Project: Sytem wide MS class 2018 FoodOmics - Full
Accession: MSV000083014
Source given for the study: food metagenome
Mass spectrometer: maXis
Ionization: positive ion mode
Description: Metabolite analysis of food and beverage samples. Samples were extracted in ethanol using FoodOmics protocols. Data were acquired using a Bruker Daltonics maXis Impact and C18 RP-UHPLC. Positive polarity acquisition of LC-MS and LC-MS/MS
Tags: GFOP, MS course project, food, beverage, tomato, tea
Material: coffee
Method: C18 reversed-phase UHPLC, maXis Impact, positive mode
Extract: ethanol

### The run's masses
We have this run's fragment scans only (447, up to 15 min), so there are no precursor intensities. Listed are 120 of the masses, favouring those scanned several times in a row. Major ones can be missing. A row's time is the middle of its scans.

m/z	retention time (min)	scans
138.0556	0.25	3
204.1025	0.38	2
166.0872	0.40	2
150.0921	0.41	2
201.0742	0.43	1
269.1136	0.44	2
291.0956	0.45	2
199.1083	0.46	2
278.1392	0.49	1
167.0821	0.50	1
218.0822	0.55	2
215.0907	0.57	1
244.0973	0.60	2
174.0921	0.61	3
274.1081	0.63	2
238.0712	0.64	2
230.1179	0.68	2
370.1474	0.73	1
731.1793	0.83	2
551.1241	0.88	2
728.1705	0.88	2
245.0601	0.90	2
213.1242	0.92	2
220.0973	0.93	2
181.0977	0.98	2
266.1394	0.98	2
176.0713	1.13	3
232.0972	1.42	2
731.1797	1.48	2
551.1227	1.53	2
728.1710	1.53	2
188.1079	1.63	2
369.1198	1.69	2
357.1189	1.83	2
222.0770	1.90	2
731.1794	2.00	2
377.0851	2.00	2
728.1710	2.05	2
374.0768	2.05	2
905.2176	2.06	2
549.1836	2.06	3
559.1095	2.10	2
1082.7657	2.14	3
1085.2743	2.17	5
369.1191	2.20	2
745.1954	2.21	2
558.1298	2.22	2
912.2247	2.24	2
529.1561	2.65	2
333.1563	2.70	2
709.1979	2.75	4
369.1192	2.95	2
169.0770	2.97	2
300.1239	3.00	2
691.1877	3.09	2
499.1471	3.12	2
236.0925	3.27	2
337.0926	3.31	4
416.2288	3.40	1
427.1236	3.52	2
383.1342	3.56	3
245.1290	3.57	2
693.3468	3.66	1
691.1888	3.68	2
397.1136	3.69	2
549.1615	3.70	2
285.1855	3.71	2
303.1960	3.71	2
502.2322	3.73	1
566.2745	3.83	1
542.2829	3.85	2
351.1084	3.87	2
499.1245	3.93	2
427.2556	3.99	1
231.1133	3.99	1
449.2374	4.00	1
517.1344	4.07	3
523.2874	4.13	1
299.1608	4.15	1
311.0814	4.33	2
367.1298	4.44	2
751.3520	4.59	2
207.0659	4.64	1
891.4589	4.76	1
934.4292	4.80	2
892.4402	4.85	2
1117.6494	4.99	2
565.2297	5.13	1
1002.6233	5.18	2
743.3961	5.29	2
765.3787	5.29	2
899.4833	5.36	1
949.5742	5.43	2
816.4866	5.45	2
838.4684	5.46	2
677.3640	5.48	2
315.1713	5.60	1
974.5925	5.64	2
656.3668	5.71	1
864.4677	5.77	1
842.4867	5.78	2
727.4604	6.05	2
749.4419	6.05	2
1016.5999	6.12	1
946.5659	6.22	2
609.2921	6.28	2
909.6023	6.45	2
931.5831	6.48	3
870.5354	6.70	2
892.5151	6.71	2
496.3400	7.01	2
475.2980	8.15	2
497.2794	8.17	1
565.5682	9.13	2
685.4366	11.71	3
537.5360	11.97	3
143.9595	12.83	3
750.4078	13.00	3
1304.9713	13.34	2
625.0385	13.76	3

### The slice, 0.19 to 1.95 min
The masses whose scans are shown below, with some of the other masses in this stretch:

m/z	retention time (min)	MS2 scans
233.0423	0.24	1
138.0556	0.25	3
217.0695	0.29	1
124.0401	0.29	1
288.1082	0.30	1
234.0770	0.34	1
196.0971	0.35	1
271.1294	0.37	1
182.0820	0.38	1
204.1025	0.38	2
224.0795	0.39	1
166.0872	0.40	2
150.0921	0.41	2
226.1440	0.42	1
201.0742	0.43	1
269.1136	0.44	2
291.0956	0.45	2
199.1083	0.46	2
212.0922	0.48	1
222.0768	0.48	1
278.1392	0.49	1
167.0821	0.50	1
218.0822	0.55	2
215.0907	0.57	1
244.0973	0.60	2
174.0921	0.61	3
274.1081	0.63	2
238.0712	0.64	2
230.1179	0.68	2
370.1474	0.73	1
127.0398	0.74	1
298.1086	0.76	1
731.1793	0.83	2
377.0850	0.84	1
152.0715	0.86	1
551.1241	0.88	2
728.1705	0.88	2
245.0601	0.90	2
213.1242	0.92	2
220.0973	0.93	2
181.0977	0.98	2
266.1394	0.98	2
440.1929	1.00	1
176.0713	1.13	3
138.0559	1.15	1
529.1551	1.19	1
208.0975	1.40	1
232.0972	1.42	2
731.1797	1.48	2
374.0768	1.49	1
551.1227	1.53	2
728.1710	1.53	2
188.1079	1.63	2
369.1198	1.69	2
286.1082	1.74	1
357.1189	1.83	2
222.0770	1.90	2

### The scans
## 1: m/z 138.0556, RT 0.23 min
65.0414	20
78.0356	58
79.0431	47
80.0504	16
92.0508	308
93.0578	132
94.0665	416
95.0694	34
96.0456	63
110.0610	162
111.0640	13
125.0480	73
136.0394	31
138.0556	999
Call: Composition C7H8NO2+; not identified further. Class: Pyridines and derivatives.
Assigned peaks: 79.0431 = C5H5N+•; 92.0508 = C6H6N+ loss of CH2O2; 93.0578 = C6H7N+•; 94.0665 = C6H8N+ loss of CO2; 96.0456 = C5H6NO+ loss of C2H2O; 110.0610 = C6H8NO+ loss of CO; 125.0480 = C6H7NO2+•; 138.0556 = C7H8NO2+ precursor

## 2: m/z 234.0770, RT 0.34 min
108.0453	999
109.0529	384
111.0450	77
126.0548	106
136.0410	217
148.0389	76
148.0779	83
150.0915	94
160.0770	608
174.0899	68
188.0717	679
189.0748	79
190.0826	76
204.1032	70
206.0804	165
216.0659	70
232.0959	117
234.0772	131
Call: Composition C12H12NO4+; not identified further.
Assigned peaks: 108.0453 = C6H6NO+; 109.0529 = C6H7NO+•; 111.0450 = C6H7O2+; 126.0548 = C6H8NO2+; 136.0410 = C7H6NO2+ loss of C5H6O2; 150.0915 = C9H12NO+ loss of C3O3; 160.0770 = C10H10NO+ loss of C2H2O3; 188.0717 = C11H10NO2+ loss of CH2O2; 216.0659 = C12H10NO3+ loss of H2O; 234.0772 = C12H12NO4+ precursor

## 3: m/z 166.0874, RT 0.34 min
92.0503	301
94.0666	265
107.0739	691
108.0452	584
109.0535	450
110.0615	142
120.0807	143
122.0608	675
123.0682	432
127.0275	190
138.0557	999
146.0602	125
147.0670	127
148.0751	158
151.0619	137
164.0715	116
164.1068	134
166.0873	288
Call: Likely formula C9H11NO2 ([M+H]+, ion C9H12NO2+).
Assigned peaks: 92.0503 = C6H6N+ loss of C3H6O2; 94.0666 = C6H8N+ loss of C3H4O2; 107.0739 = C7H9N+•; 108.0452 = C6H6NO+ loss of C3H6O; 109.0535 = C6H7NO+•; 110.0615 = C6H8NO+ loss of C3H4O; 120.0807 = C8H10N+ loss of CH2O2; 122.0608 = C7H8NO+ loss of C2H4O; 123.0682 = C7H9NO+•; 138.0557 = C7H8NO2+ loss of C2H4; 166.0873 = C9H12NO2+ precursor

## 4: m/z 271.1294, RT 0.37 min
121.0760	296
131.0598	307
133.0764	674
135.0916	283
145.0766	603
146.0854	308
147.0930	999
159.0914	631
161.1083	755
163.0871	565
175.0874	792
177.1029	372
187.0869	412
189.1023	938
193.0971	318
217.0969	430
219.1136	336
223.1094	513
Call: Likely formula C12H18N2O5 ([M+H]+, ion C12H19N2O5+).
Assigned peaks: 121.0760 = C7H9N2+; 133.0764 = C8H9N2+; 135.0916 = C8H11N2+; 145.0766 = C9H9N2+; 146.0854 = C9H10N2+•; 147.0930 = C9H11N2+; 161.1083 = C10H13N2+; 163.0871 = C9H11N2O+; 175.0874 = C10H11N2O+; 177.1029 = C10H13N2O+ loss of C2H6O4; 187.0869 = C11H11N2O+; 189.1023 = C11H13N2O+; 223.1094 = C11H15N2O3+ loss of CH4O2
Chance of each structure: OCC(O)C=Cc1cnc(CC(O)C(O)CO)cn1 as [M+H]+ (0.43); 4-[6-(2,3,4-trihydroxybutyl)pyrazin-2-yl]butane-1,2,3-triol, OCC(O)C(O)Cc1cncc(CC(O)C(O)CO)n1 as [M+H-H2O]+ (0.06); other (0.51)

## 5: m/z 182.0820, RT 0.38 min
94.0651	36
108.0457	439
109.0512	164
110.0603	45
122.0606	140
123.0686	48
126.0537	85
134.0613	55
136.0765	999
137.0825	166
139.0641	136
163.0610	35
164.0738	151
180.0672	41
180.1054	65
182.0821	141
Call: Likely formula C9H11NO3 ([M+H]+, ion C9H12NO3+).
Assigned peaks: 108.0457 = C6H6NO+ loss of C3H6O2; 110.0603 = C6H8NO+ loss of C3H4O2; 122.0606 = C7H8NO+ loss of C2H4O2; 134.0613 = C8H8NO+ loss of CH4O2; 136.0765 = C8H10NO+ loss of CH2O2; 139.0641 = C7H9NO2+•; 182.0821 = C9H12NO3+ precursor

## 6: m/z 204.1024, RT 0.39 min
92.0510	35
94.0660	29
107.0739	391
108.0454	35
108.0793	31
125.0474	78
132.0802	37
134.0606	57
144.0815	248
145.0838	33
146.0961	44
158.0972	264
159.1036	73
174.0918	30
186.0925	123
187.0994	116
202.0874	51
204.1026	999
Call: Composition C12H14NO2+; not identified further.
Assigned peaks: 92.0510 = C6H6N+; 94.0660 = C6H8N+; 107.0739 = C7H9N+•; 108.0454 = C6H6NO+ loss of C6H8O; 125.0474 = C6H7NO2+•; 134.0606 = C8H8NO+ loss of C4H6O; 144.0815 = C10H10N+ loss of C2H4O2; 158.0972 = C11H12N+ loss of CH2O2; 174.0918 = C11H12NO+ loss of CH2O; 186.0925 = C12H12NO+ loss of H2O; 187.0994 = C12H13NO+•; 204.1026 = C12H14NO2+ precursor
Chance of each structure for C12H13NO2 [M+H]+: Cc1ccc(Cc2ccc(CO)o2)cn1 (in silico) (0.11); other (0.89)

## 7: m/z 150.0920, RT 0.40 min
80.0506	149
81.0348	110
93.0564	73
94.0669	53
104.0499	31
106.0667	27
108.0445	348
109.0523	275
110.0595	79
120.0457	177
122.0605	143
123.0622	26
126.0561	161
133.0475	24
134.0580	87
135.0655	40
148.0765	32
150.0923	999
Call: Composition C9H12NO+; not identified further.
Assigned peaks: 80.0506 = C5H6N+ loss of C4H6O; 81.0348 = C5H5O+ loss of C4H7N; 104.0499 = C7H6N+ loss of C2H6O; 106.0667 = C7H8N+ loss of C2H4O; 108.0445 = C6H6NO+ loss of C3H6; 109.0523 = C6H7NO+•; 120.0457 = C7H6NO+ loss of C2H6; 122.0605 = C7H8NO+ loss of C2H4; 150.0923 = C9H12NO+ precursor

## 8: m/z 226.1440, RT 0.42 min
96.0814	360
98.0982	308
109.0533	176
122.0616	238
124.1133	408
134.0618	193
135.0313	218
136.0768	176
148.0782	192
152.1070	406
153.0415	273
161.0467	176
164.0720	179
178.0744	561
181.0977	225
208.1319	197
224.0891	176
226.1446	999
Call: Composition C12H20NO3+; not identified further. A better scan would help confirm this.

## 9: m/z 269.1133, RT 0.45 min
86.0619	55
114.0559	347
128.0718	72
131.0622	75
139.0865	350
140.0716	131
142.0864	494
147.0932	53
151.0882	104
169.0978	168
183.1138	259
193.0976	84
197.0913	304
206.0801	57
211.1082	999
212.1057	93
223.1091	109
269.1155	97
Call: Tentative composition C12H17N2O5+.
Assigned peaks: 114.0559 = C5H8NO2+; 128.0718 = C6H10NO2+; 139.0865 = C7H11N2O+; 140.0716 = C7H10NO2+; 142.0864 = C7H12NO2+; 147.0932 = C9H11N2+; 151.0882 = C8H11N2O+; 169.0978 = C8H13N2O2+; 183.1138 = C9H15N2O2+ loss of C3H2O3; 193.0976 = C10H13N2O2+ loss of C2H4O3; 211.1082 = C10H15N2O3+ loss of C2H2O2; 223.1091 = C11H15N2O3+ loss of CH2O2; 269.1155 = C12H17N2O5+ precursor

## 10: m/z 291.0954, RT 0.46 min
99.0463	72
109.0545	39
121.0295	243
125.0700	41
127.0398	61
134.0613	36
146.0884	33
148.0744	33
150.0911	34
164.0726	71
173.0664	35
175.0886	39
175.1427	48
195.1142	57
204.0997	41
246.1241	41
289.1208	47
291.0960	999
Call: Small ions: 127.0398 C6H7O3+.

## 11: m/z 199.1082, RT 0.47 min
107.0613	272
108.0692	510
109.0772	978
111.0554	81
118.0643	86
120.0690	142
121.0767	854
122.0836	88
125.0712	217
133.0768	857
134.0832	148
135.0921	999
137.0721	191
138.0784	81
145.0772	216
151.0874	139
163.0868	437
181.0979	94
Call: Likely formula C9H14N2O3 ([M+H]+, ion C9H15N2O3+). Class: Diazines.
Assigned peaks: 107.0613 = C6H7N2+ loss of C3H8O3; 108.0692 = C6H8N2+•; 109.0772 = C6H9N2+ loss of C3H6O3; 111.0554 = C5H7N2O+ loss of C4H8O2; 120.0690 = C7H8N2+•; 121.0767 = C7H9N2+ loss of C2H6O3; 125.0712 = C6H9N2O+ loss of C3H6O2; 133.0768 = C8H9N2+; 135.0921 = C8H11N2+ loss of CH2O2 + H2O; 137.0721 = C7H9N2O+ loss of C2H6O2; 145.0772 = C9H9N2+ loss of 3 H2O; 151.0874 = C8H11N2O+ loss of CH4O2; 163.0868 = C9H11N2O+ loss of 2 H2O; 181.0979 = C9H13N2O2+ loss of H2O
Chance of each structure for C9H14N2O3 [M+H]+: 2-Methyl-3-(2',3',4'-trihydroxybutyl)pyrazine, Cc1nccnc1CC(O)C(O)CO (0.36); 4-(6-methylpyrazin-2-yl)butane-1,2,3-triol, Cc1cncc(CC(O)C(O)CO)n1 (0.17); other (0.47)

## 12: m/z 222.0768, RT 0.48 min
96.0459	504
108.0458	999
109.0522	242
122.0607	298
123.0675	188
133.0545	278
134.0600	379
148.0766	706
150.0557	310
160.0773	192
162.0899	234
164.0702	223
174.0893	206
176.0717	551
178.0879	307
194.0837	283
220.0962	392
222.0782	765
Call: Composition C11H12NO4+; not identified further.
Assigned peaks: 108.0458 = C6H6NO+; 109.0522 = C6H7NO+•; 122.0607 = C7H8NO+; 134.0600 = C8H8NO+ loss of C3H4O3; 148.0766 = C9H10NO+ loss of C2H2O3; 150.0557 = C8H8NO2+ loss of C3H4O2; 160.0773 = C10H10NO+ loss of CH2O3; 176.0717 = C10H10NO2+ loss of CH2O2; 178.0879 = C10H12NO2+ loss of CO2; 222.0782 = C11H12NO4+ precursor
Chance of each structure for C11H11NO4 [M+H]+: COc1ccc2c(c1)OC(C)=C(O)N2C=O (0.21); other (0.79)

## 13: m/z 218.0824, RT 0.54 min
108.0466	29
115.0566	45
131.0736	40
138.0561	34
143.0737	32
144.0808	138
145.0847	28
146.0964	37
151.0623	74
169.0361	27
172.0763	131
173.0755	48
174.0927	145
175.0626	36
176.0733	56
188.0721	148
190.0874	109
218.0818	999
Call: Composition C12H12NO3+; not identified further.
Assigned peaks: 131.0736 = C9H9N+•; 138.0561 = C7H8NO2+ loss of C5H4O; 143.0737 = C10H9N+•; 144.0808 = C10H10N+ loss of C2H2O3; 146.0964 = C10H12N+ loss of C2O3; 172.0763 = C11H10NO+ loss of CH2O2; 174.0927 = C11H12NO+ loss of CO2; 188.0721 = C11H10NO2+ loss of CH2O; 190.0874 = C11H12NO2+ loss of CO; 218.0818 = C12H12NO3+ precursor

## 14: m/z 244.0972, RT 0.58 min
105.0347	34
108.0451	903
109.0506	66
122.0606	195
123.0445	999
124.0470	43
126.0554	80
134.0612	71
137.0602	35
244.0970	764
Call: Likely formula C14H13NO3 ([M+H]+, ion C14H14NO3+).
Assigned peaks: 108.0451 = C6H6NO+; 122.0606 = C7H8NO+; 123.0445 = C7H7O2+; 126.0554 = C6H8NO2+; 134.0612 = C8H8NO+; 244.0970 = C14H14NO3+ precursor

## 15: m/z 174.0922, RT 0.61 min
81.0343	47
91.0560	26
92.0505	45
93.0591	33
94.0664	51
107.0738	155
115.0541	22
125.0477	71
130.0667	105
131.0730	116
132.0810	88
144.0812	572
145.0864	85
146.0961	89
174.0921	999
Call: Composition C11H12NO+; not identified further.
Assigned peaks: 81.0343 = C5H5O+ loss of C6H7N; 92.0505 = C6H6N+ loss of C5H6O; 94.0664 = C6H8N+ loss of C5H4O; 107.0738 = C7H9N+•; 130.0667 = C9H8N+ loss of C2H4O; 131.0730 = C9H9N+•; 132.0810 = C9H10N+ loss of C2H2O; 144.0812 = C10H10N+ loss of CH2O; 174.0921 = C11H12NO+ precursor

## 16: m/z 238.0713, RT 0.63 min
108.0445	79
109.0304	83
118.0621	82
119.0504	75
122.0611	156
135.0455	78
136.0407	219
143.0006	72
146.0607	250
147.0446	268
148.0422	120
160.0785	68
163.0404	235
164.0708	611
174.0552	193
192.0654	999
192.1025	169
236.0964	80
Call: Likely formula C11H11NO5 ([M+H]+, ion C11H12NO5+).
Assigned peaks: 108.0445 = C6H6NO+; 119.0504 = C8H7O+; 122.0611 = C7H8NO+; 135.0455 = C8H7O2+; 136.0407 = C7H6NO2+; 146.0607 = C9H8NO+ loss of C2H4O4; 147.0446 = C9H7O2+ loss of C2H5NO3; 164.0708 = C9H10NO2+ loss of C2H2O3; 174.0552 = C10H8NO2+ loss of CH2O2 + H2O

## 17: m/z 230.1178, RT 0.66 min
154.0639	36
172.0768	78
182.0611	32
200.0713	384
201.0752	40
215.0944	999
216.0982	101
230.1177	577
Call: Likely formula C14H15NO2 ([M+H]+, ion C14H16NO2+).
Assigned peaks: 172.0768 = C11H10NO+ loss of C3H6O; 200.0713 = C12H10NO2+ loss of C2H6; 215.0944 = C13H13NO2+•; 230.1177 = C14H16NO2+ precursor

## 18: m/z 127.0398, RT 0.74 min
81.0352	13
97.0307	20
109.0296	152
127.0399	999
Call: Composition C6H7O3+; not identified further.
Assigned peaks: 109.0296 = C6H5O2+ loss of H2O; 127.0399 = C6H7O3+ precursor

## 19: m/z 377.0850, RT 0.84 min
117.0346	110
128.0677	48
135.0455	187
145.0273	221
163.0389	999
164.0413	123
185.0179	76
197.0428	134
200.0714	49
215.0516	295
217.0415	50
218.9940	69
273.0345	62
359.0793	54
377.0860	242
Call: C16H18O9, seen as [M+Na]+. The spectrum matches Chlorogenic Acid, O=C(C=Cc1ccc(O)c(O)c1)OC1CC(O)(C(=O)O)CC(O)C1O (MSI level 2). Alternative with the same formula: Cryptochlorogenic acid (O=C(C=Cc1ccc(O)c(O)c1)OC1C(O)CC(O)(C(=O)O)CC1O). Class: Organic oxygen compounds > Organooxygen compounds.
Assigned peaks: 117.0346 = C8H5O+; 135.0455 = C8H7O2+; 145.0273 = C7H6NaO2+; 197.0428 = C7H10NaO5+; 377.0860 = C16H18NaO9+ precursor

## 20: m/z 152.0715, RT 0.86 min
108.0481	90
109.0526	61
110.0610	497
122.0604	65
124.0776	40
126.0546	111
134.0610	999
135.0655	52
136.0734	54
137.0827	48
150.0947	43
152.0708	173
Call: Likely formula C8H9NO2 ([M+H]+, ion C8H10NO2+).
Assigned peaks: 110.0610 = C6H8NO+ loss of C2H2O; 122.0604 = C7H8NO+ loss of CH2O; 134.0610 = C8H8NO+ loss of H2O; 152.0708 = C8H10NO2+ precursor

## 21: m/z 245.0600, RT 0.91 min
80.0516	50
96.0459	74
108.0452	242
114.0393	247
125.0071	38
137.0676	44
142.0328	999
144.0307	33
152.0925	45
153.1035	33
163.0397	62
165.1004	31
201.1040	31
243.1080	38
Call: Likely formula C9H12N2O4S ([M+H]+, ion C9H13N2O4S+). Class: Carboxylic acids and derivatives.
Assigned peaks: 96.0459 = C5H6NO+; 108.0452 = C6H6NO+; 142.0328 = C6H8NOS+
Chance of each structure for C9H12N2O4S [M+H]+: O=C(O)CNC(=O)C1CSC2CCC(=O)N21 (in silico) (0.10); O=C(O)CNC(=O)C12CCC(=O)N1CCS2 (in silico) (0.05); other (0.85)

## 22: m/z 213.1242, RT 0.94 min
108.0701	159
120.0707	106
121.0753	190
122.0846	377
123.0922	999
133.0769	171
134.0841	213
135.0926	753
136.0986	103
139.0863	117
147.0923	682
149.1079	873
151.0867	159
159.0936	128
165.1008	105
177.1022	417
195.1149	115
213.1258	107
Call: Likely formula C10H16N2O3 ([M+H]+, ion C10H17N2O3+). Class: Diazines.
Assigned peaks: 122.0846 = C7H10N2+•; 123.0922 = C7H11N2+ loss of C3H6O3; 133.0769 = C8H9N2+; 134.0841 = C8H10N2+•; 135.0926 = C8H11N2+ loss of C2H6O3; 147.0923 = C9H11N2+; 149.1079 = C9H13N2+ loss of CH2O2 + H2O; 151.0867 = C8H11N2O+ loss of C2H6O2; 159.0936 = C10H11N2+ loss of 3 H2O; 195.1149 = C10H15N2O2+ loss of H2O; 213.1258 = C10H17N2O3+ precursor
Chance of each structure for C10H16N2O3 [M+H]+: 4-(5,6-dimethylpyrazin-2-yl)butane-1,2,3-triol, Cc1ncc(CC(O)C(O)CO)nc1C (0.13); Cc1cnc(C)c(CC(O)C(O)CO)n1 (in silico) (0.06); Cc1cnc(CC(O)C(O)CO)c(C)n1 (in silico) (0.03); other (0.78)

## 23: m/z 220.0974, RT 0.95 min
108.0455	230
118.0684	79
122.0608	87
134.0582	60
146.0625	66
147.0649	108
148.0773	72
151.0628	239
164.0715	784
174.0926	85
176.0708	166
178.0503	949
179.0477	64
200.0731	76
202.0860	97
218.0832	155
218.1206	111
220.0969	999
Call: Composition C12H14NO3+; not identified further.
Assigned peaks: 108.0455 = C6H6NO+; 122.0608 = C7H8NO+ loss of C5H6O2; 148.0773 = C9H10NO+ loss of C3H4O2; 151.0628 = C8H9NO2+•; 164.0715 = C9H10NO2+ loss of C3H4O; 174.0926 = C11H12NO+ loss of CH2O2; 176.0708 = C10H10NO2+ loss of C2H4O; 178.0503 = C9H8NO3+ loss of C3H6; 220.0969 = C12H14NO3+ precursor

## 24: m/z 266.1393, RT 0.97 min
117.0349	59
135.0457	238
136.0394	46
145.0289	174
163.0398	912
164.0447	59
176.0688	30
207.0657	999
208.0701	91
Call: Level 3: C14H20NO4 | [M]+ | Caffeoylcholine or isomer | C[N+](C)(C)CCOC(=O)C=Cc1ccc(O)c(O)c1.
Assigned peaks: 117.0349 = C8H5O+; 135.0457 = C8H7O2+; 145.0289 = C9H5O2+; 207.0657 = C11H11O4+ loss of C3H9N

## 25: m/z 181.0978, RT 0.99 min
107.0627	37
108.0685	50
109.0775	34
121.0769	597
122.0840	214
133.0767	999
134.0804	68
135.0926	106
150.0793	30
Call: Composition C9H13N2O2+; not identified further.
Assigned peaks: 121.0769 = C7H9N2+ loss of C2H4O2; 122.0840 = C7H10N2+•; 133.0767 = C8H9N2+ loss of CH4O2; 135.0926 = C8H11N2+ loss of CH2O2

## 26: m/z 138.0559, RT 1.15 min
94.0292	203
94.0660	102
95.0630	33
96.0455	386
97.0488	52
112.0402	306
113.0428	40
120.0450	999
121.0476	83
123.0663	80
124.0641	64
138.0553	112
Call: Composition C7H8NO2+; not identified further.
Assigned peaks: 94.0292 = C5H4NO+ loss of C2H4O; 94.0660 = C6H8N+ loss of CO2; 96.0455 = C5H6NO+ loss of C2H2O; 112.0402 = C5H6NO2+ loss of C2H2; 120.0450 = C7H6NO+ loss of H2O; 138.0553 = C7H8NO2+ precursor

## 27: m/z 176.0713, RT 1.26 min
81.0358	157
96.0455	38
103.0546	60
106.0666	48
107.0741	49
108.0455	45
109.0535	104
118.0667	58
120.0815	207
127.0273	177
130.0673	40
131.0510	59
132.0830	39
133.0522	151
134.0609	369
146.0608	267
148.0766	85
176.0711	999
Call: Composition C10H10NO2+; not identified further.
Assigned peaks: 96.0455 = C5H6NO+ loss of C5H4O; 103.0546 = C8H7+ loss of C2H3NO2; 106.0666 = C7H8N+ loss of C3H2O2; 107.0741 = C7H9N+•; 108.0455 = C6H6NO+ loss of C4H4O; 109.0535 = C6H7NO+•; 118.0667 = C8H8N+ loss of C2H2O2; 120.0815 = C8H10N+ loss of C2O2; 133.0522 = C8H7NO+•; 134.0609 = C8H8NO+ loss of C2H2O; 146.0608 = C9H8NO+ loss of CH2O; 148.0766 = C9H10NO+ loss of CO; 176.0711 = C10H10NO2+ precursor

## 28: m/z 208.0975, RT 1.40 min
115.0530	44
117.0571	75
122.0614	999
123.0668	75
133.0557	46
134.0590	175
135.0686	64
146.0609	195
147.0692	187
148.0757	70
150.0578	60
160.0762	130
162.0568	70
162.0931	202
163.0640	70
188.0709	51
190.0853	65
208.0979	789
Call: Likely formula C11H13NO3 ([M+H]+, ion C11H14NO3+).
Assigned peaks: 122.0614 = C7H8NO+ loss of C4H6O2; 146.0609 = C9H8NO+ loss of C2H6O2; 147.0692 = C9H9NO+•; 148.0757 = C9H10NO+ loss of C2H4O2; 160.0762 = C10H10NO+ loss of CH4O2; 162.0568 = C9H8NO2+ loss of C2H6O; 162.0931 = C10H12NO+ loss of CH2O2; 208.0979 = C11H14NO3+ precursor

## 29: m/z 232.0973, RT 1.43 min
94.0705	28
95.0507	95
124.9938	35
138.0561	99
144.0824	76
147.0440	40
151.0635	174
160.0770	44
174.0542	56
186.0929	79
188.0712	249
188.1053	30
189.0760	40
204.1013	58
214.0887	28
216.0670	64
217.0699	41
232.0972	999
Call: Composition C13H14NO3+; not identified further.
Assigned peaks: 95.0507 = C6H7O+; 138.0561 = C7H8NO2+ loss of C6H6O; 144.0824 = C10H10N+ loss of C3H4O3; 147.0440 = C9H7O2+ loss of C4H7NO; 151.0635 = C8H9NO2+•; 160.0770 = C10H10NO+ loss of C3H4O2; 186.0929 = C12H12NO+ loss of CH2O2; 188.0712 = C11H10NO2+ loss of C2H4O; 214.0887 = C13H12NO2+ loss of H2O; 216.0670 = C12H10NO3+ loss of CH4; 232.0972 = C13H14NO3+ precursor

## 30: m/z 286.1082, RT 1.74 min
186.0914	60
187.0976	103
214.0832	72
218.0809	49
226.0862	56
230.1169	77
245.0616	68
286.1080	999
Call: Tentative composition C16H16NO4+.

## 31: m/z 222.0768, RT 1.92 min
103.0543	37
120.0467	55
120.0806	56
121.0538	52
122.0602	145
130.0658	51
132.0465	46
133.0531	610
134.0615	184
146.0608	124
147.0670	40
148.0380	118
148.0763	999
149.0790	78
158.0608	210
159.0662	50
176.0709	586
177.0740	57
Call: Composition C11H12NO4+; not identified further.
Assigned peaks: 120.0806 = C8H10N+; 122.0602 = C7H8NO+; 130.0658 = C9H8N+ loss of C2H4O4; 133.0531 = C8H7NO+•; 134.0615 = C8H8NO+ loss of C3H4O3; 146.0608 = C9H8NO+ loss of C2H4O3; 148.0763 = C9H10NO+ loss of C2H2O3; 158.0608 = C10H8NO+ loss of CH2O2 + H2O; 176.0709 = C10H10NO2+ loss of CH2O2

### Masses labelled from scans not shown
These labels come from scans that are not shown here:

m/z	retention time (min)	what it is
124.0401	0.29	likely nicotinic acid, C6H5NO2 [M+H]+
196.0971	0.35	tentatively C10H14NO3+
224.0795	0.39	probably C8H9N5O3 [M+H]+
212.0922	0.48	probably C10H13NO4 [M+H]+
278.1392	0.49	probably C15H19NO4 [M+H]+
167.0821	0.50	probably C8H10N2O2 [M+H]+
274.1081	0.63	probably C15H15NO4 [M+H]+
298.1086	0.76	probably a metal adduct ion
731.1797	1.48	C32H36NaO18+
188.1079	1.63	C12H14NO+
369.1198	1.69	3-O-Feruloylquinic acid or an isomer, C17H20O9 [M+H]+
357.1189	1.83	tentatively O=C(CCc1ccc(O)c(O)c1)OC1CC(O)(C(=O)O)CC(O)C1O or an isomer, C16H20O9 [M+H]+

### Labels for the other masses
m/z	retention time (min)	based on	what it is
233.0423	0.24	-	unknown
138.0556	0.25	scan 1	C7H8NO2+
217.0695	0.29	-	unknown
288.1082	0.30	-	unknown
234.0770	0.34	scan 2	C12H12NO4+
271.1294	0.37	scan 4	probably C12H18N2O5 [M+H]+
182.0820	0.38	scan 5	probably C9H11NO3 [M+H]+
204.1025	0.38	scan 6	C12H14NO2+
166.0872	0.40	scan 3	probably C9H11NO2 [M+H]+
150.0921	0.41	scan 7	C9H12NO+
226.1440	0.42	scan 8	probably C12H20NO3+
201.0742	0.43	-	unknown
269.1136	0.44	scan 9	tentatively C12H17N2O5+
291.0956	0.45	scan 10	unknown
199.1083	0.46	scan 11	probably C9H14N2O3 [M+H]+
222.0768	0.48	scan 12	C11H12NO4+
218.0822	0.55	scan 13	C12H12NO3+
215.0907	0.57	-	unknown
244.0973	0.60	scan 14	probably C14H13NO3 [M+H]+
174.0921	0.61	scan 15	C11H12NO+
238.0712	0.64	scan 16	probably C11H11NO5 [M+H]+
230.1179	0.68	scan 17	probably C14H15NO2 [M+H]+
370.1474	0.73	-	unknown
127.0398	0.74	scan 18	C6H7O3+
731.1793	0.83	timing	probably [2M+Na]+ of the molecule that gives 377.0850 (putatively Chlorogenic Acid or an isomer)
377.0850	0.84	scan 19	putatively Chlorogenic Acid or an isomer, C16H18O9 [M+Na]+
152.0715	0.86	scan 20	probably C8H9NO2 [M+H]+
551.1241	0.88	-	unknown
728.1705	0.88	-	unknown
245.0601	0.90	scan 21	probably C9H12N2O4S [M+H]+
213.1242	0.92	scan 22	probably C10H16N2O3 [M+H]+
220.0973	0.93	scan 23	C12H14NO3+
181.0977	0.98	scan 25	C9H13N2O2+
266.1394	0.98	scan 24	tentatively Caffeoylcholine or an isomer, C14H20NO4 [M]+
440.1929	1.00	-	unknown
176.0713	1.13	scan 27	C10H10NO2+
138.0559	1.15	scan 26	C7H8NO2+
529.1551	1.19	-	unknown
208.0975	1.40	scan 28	probably C11H13NO3 [M+H]+
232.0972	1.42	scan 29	C13H14NO3+
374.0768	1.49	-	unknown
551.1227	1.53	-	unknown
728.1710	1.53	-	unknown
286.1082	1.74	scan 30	tentatively C16H16NO4+
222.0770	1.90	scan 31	C11H12NO4+

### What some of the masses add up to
- At 0.84 min, 2 masses probably come from one molecule, putatively Chlorogenic Acid or an isomer (C16H18O9): 377.0850 [M+Na]+ and 731.1793 [2M+Na]+.